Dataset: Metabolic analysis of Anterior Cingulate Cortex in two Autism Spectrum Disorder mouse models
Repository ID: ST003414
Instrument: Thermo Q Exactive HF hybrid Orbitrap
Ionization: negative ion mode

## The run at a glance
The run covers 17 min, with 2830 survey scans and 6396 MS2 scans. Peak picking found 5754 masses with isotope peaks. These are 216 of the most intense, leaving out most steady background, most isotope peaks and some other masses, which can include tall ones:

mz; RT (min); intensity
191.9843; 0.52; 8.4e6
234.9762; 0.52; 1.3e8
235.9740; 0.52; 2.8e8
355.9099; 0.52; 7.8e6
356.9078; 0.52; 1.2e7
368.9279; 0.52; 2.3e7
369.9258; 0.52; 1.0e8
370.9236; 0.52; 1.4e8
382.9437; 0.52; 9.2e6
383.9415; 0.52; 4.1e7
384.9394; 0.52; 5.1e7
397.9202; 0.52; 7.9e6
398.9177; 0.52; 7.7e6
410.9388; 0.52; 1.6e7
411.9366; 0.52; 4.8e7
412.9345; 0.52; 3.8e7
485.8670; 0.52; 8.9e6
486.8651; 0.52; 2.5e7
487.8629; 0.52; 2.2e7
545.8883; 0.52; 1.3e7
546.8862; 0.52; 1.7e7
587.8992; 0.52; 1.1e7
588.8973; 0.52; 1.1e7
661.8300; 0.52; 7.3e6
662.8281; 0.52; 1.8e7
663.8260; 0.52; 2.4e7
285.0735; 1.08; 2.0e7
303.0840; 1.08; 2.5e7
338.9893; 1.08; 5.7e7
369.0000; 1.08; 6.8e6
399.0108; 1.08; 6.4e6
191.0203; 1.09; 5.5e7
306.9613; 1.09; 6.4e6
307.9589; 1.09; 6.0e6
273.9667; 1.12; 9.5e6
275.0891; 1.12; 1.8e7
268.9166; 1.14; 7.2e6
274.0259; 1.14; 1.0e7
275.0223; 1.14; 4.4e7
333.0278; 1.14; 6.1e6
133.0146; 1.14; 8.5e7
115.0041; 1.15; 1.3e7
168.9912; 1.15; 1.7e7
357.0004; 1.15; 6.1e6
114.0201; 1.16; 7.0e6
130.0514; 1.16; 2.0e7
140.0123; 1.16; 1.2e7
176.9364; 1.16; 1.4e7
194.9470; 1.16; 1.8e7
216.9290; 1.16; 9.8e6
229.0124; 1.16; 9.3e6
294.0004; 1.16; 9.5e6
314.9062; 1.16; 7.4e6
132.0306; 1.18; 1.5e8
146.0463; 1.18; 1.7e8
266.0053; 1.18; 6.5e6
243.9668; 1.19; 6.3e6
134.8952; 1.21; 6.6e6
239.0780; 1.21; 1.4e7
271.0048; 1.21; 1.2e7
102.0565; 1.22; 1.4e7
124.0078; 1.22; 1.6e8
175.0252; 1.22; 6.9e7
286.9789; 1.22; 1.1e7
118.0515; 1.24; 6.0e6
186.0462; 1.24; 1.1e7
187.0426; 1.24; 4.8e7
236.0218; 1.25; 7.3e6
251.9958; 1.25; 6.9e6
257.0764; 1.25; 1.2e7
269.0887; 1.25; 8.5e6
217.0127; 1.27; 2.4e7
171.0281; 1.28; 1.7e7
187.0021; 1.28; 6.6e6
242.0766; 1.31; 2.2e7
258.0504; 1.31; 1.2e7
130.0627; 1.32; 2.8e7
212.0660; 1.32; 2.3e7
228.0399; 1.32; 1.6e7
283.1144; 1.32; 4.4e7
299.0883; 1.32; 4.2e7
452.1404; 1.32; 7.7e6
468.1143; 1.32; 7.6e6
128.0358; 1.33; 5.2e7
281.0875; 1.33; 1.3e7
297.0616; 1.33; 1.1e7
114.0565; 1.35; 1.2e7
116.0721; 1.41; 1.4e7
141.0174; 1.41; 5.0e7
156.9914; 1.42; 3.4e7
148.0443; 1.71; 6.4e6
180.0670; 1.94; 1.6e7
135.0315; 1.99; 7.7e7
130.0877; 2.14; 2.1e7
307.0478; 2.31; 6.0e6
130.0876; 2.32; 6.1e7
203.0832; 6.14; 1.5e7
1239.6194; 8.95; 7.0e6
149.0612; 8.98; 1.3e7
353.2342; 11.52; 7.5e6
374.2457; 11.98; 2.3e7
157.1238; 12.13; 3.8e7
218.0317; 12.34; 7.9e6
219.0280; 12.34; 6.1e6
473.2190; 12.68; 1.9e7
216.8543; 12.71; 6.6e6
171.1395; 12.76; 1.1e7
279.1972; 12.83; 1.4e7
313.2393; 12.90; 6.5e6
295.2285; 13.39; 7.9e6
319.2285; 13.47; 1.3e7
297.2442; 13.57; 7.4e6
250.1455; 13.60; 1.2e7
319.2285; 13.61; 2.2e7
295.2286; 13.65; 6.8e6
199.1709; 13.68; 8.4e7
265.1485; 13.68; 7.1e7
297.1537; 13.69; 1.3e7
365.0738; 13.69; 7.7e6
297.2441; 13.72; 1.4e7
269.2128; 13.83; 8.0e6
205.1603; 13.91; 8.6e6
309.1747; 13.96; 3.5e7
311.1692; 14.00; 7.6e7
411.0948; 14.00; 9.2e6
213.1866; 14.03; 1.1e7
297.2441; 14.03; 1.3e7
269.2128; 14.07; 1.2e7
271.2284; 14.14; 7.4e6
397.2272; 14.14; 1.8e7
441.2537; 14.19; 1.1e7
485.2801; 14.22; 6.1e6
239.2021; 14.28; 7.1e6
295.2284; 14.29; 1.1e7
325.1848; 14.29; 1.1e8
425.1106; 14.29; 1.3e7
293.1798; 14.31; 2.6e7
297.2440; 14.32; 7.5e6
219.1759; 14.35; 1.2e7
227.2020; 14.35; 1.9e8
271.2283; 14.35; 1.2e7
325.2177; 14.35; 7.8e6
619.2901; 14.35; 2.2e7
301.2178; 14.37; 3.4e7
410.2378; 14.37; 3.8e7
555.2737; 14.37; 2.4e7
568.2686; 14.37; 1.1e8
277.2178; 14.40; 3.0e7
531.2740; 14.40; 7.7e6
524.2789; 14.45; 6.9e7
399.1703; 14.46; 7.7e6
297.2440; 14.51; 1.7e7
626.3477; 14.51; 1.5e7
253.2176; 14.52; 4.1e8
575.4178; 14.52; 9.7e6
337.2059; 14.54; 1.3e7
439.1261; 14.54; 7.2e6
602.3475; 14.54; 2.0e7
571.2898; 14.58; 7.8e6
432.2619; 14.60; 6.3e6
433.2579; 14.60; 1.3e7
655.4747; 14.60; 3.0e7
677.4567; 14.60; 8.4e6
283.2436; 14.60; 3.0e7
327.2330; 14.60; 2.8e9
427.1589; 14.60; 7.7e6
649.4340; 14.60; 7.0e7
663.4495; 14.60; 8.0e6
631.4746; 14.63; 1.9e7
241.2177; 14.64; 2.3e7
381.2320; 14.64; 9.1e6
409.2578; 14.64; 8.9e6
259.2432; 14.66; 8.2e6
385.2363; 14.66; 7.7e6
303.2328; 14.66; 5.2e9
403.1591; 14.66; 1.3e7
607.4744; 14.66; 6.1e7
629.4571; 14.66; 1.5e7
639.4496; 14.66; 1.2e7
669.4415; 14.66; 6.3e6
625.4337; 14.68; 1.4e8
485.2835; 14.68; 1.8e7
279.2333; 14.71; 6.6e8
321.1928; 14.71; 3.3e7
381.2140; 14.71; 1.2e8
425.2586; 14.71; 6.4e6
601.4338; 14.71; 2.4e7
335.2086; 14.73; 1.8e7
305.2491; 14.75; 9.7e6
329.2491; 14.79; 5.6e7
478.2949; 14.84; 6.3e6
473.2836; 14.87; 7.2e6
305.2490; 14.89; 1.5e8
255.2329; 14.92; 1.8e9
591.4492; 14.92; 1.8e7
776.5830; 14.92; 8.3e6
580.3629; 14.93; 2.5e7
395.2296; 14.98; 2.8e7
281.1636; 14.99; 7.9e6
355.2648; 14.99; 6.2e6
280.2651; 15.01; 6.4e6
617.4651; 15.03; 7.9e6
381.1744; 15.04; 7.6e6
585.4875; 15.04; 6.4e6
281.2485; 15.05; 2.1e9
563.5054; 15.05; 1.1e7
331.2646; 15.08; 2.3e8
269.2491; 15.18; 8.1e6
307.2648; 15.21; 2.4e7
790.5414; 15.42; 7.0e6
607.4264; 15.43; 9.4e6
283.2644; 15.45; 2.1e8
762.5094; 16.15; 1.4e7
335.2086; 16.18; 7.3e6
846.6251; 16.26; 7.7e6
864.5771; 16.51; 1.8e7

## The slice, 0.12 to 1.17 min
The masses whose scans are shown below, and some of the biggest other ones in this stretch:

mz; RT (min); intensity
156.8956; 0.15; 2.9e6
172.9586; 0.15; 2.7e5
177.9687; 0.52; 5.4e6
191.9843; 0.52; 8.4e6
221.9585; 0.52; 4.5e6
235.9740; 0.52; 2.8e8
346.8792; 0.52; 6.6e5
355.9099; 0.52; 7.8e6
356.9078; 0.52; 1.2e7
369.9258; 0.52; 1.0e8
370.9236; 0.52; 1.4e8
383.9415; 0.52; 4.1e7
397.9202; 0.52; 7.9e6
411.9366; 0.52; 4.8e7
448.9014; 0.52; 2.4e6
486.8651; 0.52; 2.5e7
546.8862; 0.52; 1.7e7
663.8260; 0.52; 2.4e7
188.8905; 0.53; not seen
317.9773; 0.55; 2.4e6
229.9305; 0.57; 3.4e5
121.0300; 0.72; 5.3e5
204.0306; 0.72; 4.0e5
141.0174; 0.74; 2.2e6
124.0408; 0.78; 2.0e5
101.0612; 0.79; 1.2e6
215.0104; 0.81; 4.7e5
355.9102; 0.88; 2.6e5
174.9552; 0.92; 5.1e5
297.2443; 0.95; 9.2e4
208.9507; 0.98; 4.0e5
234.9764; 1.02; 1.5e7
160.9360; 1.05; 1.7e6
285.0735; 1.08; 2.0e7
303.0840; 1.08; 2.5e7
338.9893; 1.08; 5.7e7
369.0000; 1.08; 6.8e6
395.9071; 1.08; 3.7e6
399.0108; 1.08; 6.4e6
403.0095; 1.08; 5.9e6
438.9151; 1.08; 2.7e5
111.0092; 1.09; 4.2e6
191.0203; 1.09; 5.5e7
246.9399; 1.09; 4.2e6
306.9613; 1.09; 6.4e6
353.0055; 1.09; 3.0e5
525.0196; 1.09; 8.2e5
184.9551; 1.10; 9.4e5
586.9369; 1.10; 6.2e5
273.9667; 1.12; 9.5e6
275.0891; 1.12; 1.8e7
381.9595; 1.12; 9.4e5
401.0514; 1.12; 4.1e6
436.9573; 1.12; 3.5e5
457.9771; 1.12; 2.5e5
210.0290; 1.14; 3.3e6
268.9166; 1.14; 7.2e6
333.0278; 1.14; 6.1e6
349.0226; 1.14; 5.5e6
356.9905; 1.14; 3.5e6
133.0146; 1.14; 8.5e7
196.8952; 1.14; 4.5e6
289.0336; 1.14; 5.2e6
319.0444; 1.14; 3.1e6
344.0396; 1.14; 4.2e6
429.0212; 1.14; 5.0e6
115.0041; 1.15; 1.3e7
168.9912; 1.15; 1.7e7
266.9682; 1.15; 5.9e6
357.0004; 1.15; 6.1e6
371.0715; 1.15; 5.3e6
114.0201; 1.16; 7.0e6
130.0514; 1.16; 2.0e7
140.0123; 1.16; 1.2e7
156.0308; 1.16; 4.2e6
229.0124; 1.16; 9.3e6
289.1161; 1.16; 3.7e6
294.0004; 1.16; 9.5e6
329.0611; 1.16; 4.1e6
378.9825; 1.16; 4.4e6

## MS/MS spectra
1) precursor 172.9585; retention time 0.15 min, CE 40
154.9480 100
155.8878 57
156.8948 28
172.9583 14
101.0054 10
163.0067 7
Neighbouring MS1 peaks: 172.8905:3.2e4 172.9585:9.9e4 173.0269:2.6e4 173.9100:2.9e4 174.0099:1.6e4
Likely inorganic or metal-containing ion.

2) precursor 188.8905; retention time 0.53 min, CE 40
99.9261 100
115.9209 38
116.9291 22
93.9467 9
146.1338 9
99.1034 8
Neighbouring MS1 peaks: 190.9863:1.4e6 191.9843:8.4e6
Likely inorganic or metal-containing ion.

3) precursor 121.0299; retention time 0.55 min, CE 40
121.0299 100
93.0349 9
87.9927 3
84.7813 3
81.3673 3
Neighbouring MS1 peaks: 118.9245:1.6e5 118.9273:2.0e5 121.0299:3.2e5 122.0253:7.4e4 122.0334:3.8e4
The ion is C7H5O2-. This scan alone may not settle the call.

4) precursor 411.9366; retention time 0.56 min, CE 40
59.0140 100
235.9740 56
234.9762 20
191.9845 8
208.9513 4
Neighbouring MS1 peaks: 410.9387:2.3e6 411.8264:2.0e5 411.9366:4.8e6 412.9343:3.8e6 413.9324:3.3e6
Candidate ion formulas, none certain: C7H9Cl2N3O11P-, score 0.13; C6H9ClN3O12P2-, score 0.10. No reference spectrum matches.

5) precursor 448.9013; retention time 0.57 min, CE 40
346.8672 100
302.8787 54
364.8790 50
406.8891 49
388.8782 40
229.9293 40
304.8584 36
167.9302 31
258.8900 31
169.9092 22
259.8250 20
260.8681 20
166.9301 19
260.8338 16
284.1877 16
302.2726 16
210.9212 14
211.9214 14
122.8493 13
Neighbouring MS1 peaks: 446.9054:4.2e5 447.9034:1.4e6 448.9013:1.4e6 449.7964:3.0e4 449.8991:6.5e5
Likely inorganic or metal-containing ion.

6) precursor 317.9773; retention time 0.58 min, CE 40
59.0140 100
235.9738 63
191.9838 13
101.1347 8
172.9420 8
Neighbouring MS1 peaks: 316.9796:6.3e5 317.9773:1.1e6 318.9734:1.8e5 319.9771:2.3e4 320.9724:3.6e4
Probably not a sample metabolite as such: salt cluster ion, C6H11NO8PNaK-. This scan alone may not settle the call.

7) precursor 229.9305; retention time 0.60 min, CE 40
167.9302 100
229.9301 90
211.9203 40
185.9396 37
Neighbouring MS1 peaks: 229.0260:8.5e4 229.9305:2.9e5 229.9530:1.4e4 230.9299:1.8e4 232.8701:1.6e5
Likely inorganic or metal-containing ion.

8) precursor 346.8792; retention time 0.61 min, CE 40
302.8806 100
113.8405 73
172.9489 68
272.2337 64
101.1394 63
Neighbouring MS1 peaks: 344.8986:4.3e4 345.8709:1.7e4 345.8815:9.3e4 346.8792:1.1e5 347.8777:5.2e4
Likely inorganic or metal-containing ion.

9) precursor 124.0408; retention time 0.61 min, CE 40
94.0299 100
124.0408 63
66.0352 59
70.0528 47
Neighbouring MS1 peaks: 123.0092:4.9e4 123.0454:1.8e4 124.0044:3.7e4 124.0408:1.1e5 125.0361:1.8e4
The ion is C6H6NO2-.
Peak assignments:
66.0352 C4H4N-
94.0299 C5H4NO-
124.0408 C6H6NO2- precursor

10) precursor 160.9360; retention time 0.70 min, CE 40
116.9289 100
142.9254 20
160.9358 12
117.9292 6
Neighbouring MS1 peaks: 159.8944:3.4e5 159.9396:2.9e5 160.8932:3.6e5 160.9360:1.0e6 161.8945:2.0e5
Likely inorganic or metal-containing ion.

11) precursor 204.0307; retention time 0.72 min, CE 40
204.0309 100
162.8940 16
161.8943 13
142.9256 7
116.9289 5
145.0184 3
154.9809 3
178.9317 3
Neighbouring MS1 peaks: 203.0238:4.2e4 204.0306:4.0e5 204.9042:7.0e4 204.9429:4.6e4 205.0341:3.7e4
Likely inorganic or metal-containing ion.

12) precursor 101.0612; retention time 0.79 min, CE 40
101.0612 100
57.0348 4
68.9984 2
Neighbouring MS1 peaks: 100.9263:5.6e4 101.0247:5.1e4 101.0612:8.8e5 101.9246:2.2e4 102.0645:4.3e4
Likely formula C5H10O2 ([M-H]-, ion C5H9O2-).
Peak assignments:
57.0348 C3H5O-
101.0612 C5H9O2- precursor

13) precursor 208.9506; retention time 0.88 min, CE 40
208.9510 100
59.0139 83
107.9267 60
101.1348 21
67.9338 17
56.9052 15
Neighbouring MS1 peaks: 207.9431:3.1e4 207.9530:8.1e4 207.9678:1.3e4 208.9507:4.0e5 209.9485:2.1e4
Likely inorganic or metal-containing ion. This scan alone may not settle the call.

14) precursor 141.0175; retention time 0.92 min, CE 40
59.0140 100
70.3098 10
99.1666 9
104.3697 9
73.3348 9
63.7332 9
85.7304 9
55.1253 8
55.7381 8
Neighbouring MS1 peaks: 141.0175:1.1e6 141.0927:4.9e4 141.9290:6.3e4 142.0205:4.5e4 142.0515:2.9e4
Probably not a sample metabolite as such: salt cluster ion, C4H6O4Na-. This scan alone may not settle the call.

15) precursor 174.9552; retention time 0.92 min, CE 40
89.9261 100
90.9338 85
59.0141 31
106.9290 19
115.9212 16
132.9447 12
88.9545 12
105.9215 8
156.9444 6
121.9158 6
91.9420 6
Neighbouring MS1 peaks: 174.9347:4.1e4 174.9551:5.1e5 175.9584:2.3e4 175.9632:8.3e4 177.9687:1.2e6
Likely inorganic or metal-containing ion.

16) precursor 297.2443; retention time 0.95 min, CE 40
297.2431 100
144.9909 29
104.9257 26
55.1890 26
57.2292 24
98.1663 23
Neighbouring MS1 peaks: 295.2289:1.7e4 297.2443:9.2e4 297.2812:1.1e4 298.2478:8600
Tentative composition C18H33O3-. This scan alone may not settle the call. Much of the strong signal is not assigned to this ion.

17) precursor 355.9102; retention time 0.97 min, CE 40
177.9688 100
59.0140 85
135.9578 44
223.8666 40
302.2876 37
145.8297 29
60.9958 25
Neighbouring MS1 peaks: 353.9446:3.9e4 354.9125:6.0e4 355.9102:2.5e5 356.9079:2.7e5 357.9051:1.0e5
Likely inorganic or metal-containing ion.

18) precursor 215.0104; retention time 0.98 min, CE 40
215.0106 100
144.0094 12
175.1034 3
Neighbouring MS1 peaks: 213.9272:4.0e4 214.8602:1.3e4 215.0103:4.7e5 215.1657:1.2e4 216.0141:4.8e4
Likely formula C10H4N2O4 ([M-H]-, ion C10H3N2O4-). This scan alone may not settle the call.
Candidates for C10H4N2O4 [M-H]-, with the chance of each:
pyrrolo[3,4-f]isoindole-1,3,5,7-tetrone, O=c1[nH]c(=O)c2cc3c(=O)[nH]c(=O)c3cc12 26%
1,7-dihydropyrrolo[3,2-f]indole-2,3,5,6-tetrone, O=c1[nH]c2cc3[nH]c(=O)c(=O)c3cc2c1=O 16%
3,5-diiminofuro[3,4-f][2]benzofuran-1,7-dione, N=c1oc(=O)c2cc3c(=O)oc(=N)c3cc12 5%
other 53%

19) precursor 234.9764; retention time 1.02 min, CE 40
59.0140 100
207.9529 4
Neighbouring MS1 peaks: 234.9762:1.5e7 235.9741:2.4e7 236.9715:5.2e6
Candidate ion formulas, none certain: C6H4ClN2O6-, score 0.13. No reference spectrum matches.

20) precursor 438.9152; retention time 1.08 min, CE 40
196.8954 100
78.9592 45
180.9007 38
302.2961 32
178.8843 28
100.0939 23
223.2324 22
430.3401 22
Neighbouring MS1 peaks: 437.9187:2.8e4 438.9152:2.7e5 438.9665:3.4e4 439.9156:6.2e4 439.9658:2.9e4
Likely inorganic or metal-containing ion. This scan alone may not settle the call.

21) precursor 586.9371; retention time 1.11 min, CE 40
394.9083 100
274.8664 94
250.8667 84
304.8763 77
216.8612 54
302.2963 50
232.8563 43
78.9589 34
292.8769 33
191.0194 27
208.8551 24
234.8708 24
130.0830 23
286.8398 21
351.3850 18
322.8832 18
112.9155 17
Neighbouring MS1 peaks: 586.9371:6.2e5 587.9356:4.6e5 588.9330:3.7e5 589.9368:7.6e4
Likely inorganic or metal-containing ion.

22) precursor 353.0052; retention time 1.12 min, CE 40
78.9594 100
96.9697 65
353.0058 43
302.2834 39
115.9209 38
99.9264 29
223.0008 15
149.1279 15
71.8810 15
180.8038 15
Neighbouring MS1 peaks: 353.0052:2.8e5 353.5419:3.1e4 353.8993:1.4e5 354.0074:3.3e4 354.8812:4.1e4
The ion is C7H15O12P2-. This scan alone may not settle the call.

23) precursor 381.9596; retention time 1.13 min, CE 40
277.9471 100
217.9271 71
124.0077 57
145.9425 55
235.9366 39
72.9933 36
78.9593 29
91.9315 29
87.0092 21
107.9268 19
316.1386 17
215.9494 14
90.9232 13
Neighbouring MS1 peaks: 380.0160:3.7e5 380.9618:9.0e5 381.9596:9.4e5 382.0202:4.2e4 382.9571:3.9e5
Likely inorganic or metal-containing ion.

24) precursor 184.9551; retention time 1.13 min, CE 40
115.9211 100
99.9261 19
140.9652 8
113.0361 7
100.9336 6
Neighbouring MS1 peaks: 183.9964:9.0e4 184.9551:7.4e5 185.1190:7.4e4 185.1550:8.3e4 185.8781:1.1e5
Likely inorganic or metal-containing ion.

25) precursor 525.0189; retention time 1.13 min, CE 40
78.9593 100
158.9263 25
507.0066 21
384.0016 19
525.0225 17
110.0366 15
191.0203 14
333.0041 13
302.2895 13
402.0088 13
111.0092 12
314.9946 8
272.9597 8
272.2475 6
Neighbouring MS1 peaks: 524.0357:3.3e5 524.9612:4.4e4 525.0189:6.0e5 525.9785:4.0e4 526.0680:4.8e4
Likely formula C11H21N4O14P3 ([M-H]-, ion C11H20N4O14P3-).
Candidates for C11H21N4O14P3 [M-H]-, with the chance of each:
NCCOP(=O)(O)OP(=O)(O)OP(=O)(O)OCC1OC(n2ccc(N)nc2=O)C(O)C1O (in silico) 20%
NCCOP(=O)(OCC1OC(n2ccc(N)nc2=O)C(O)C1O)OP(=O)(O)OP(=O)(O)O (in silico) 4%
other 76%
Peak assignments:
78.9593 O3P-
110.0366 C4H4N3O-
111.0092 C5H3O3-
191.0203 C6H7O7-
314.9946 C10H9N2O6P2-
333.0041 C3H16N2O10P3-
384.0016 C9H12N3O10P2-
525.0225 C11H20N4O14P3- precursor

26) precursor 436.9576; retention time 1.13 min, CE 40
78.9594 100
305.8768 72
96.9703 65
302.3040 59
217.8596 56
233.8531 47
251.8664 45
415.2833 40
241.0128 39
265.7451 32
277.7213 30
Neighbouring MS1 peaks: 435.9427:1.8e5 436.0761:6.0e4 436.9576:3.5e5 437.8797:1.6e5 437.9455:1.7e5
Likely inorganic or metal-containing ion.

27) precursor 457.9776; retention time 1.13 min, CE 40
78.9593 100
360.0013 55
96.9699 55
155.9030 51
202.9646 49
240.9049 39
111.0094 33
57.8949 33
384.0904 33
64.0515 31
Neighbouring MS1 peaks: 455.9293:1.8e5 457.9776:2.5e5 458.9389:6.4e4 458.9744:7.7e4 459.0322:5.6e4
Likely inorganic or metal-containing ion.

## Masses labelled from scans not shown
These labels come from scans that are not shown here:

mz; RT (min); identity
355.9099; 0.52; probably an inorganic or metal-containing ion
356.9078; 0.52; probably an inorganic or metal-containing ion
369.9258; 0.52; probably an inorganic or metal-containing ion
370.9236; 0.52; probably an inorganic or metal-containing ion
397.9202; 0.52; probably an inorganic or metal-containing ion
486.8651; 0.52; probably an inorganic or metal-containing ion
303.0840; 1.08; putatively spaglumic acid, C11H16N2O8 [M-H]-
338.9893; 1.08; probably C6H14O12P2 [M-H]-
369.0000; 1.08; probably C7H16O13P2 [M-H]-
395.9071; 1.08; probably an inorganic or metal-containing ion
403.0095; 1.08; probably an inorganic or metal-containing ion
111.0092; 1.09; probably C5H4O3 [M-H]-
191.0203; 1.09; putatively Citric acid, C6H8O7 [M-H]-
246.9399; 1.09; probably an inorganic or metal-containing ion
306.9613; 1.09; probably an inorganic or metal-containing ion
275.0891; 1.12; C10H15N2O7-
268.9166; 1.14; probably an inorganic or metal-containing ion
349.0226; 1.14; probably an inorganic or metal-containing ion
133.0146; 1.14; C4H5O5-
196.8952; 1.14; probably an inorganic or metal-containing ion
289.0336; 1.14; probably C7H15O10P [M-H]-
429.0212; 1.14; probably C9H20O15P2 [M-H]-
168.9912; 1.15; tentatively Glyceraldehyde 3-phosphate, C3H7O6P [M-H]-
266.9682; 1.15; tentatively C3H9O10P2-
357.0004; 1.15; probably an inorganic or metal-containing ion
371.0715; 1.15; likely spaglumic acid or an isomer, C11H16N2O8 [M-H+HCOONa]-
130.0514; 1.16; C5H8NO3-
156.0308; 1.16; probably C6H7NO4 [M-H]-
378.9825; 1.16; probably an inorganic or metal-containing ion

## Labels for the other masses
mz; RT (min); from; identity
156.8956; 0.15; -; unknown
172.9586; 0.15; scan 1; probably an inorganic or metal-containing ion
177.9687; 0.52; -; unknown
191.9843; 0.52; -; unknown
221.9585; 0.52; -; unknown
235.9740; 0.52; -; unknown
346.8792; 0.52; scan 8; probably an inorganic or metal-containing ion
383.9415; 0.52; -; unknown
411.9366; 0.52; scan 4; unknown
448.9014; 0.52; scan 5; probably an inorganic or metal-containing ion
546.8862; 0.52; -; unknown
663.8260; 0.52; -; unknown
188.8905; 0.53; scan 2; probably an inorganic or metal-containing ion (not in the survey scan, so doubtful)
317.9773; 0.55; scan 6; probably a salt cluster ion
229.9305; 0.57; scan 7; probably an inorganic or metal-containing ion
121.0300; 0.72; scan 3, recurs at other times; probably C7H5O2- (perhaps background, or a peak's tail)
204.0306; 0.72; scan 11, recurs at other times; probably an inorganic or metal-containing ion (perhaps background, or a peak's tail)
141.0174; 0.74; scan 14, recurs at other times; probably a salt cluster ion (perhaps background, or a peak's tail)
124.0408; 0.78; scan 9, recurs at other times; C6H6NO2- (perhaps background, or a peak's tail)
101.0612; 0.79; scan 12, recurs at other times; probably C5H10O2 [M-H]- (perhaps background, or a peak's tail)
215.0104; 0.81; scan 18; probably C10H4N2O4 [M-H]-
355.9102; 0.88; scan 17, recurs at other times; probably an inorganic or metal-containing ion (perhaps background, or a peak's tail)
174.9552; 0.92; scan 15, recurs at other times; probably an inorganic or metal-containing ion (perhaps background, or a peak's tail)
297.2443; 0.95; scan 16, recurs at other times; tentatively C18H33O3- (the spectrum may be mixed) (perhaps background, or a peak's tail)
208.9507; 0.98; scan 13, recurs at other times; probably an inorganic or metal-containing ion (perhaps background, or a peak's tail)
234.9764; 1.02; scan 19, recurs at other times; unknown (perhaps background, or a peak's tail)
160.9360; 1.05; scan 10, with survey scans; probably an isotope peak of 158.9395
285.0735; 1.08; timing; probably [M-H-H2O]- of the molecule that gives 303.0840 (putatively spaglumic acid)
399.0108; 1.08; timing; probably [M+CH3COO]- of the molecule that gives 338.9893 (C6H14O12P2)
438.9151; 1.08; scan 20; probably an inorganic or metal-containing ion
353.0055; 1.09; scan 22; probably C7H15O12P2-
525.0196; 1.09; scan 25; probably C11H21N4O14P3 [M-H]-
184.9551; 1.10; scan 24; probably an inorganic or metal-containing ion
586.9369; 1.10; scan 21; probably an inorganic or metal-containing ion
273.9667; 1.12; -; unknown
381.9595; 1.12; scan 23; probably an inorganic or metal-containing ion
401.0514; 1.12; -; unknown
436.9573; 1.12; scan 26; probably an inorganic or metal-containing ion
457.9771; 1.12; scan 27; probably an inorganic or metal-containing ion
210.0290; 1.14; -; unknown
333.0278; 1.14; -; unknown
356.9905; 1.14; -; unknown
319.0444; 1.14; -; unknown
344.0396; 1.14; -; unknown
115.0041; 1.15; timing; probably [M-H-H2O]- of the molecule that gives 133.0146 (C4H6O5)
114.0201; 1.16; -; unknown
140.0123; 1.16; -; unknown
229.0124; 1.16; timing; probably [M+CH3COO]- of the molecule that gives 168.9912 (tentatively Glyceraldehyde 3-phosphate)
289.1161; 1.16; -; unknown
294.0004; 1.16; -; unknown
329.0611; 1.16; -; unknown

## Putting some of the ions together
- At 1.08 min, 2 masses probably come from one molecule, putatively spaglumic acid (C11H16N2O8): 303.0840 [M-H]- and 285.0735 [M-H-H2O]-.
- At 1.08 min, 2 masses probably come from one molecule, C6H14O12P2: 338.9893 [M-H]- and 399.0108 [M+CH3COO]-.
- At 1.14 min, 2 masses probably come from one molecule, C4H6O5: 133.0146 [M-H]- and 115.0041 [M-H-H2O]-.
- At 1.15 min, 2 masses probably come from one molecule, tentatively Glyceraldehyde 3-phosphate (C3H7O6P): 168.9912 [M-H]- and 229.0124 [M+CH3COO]-.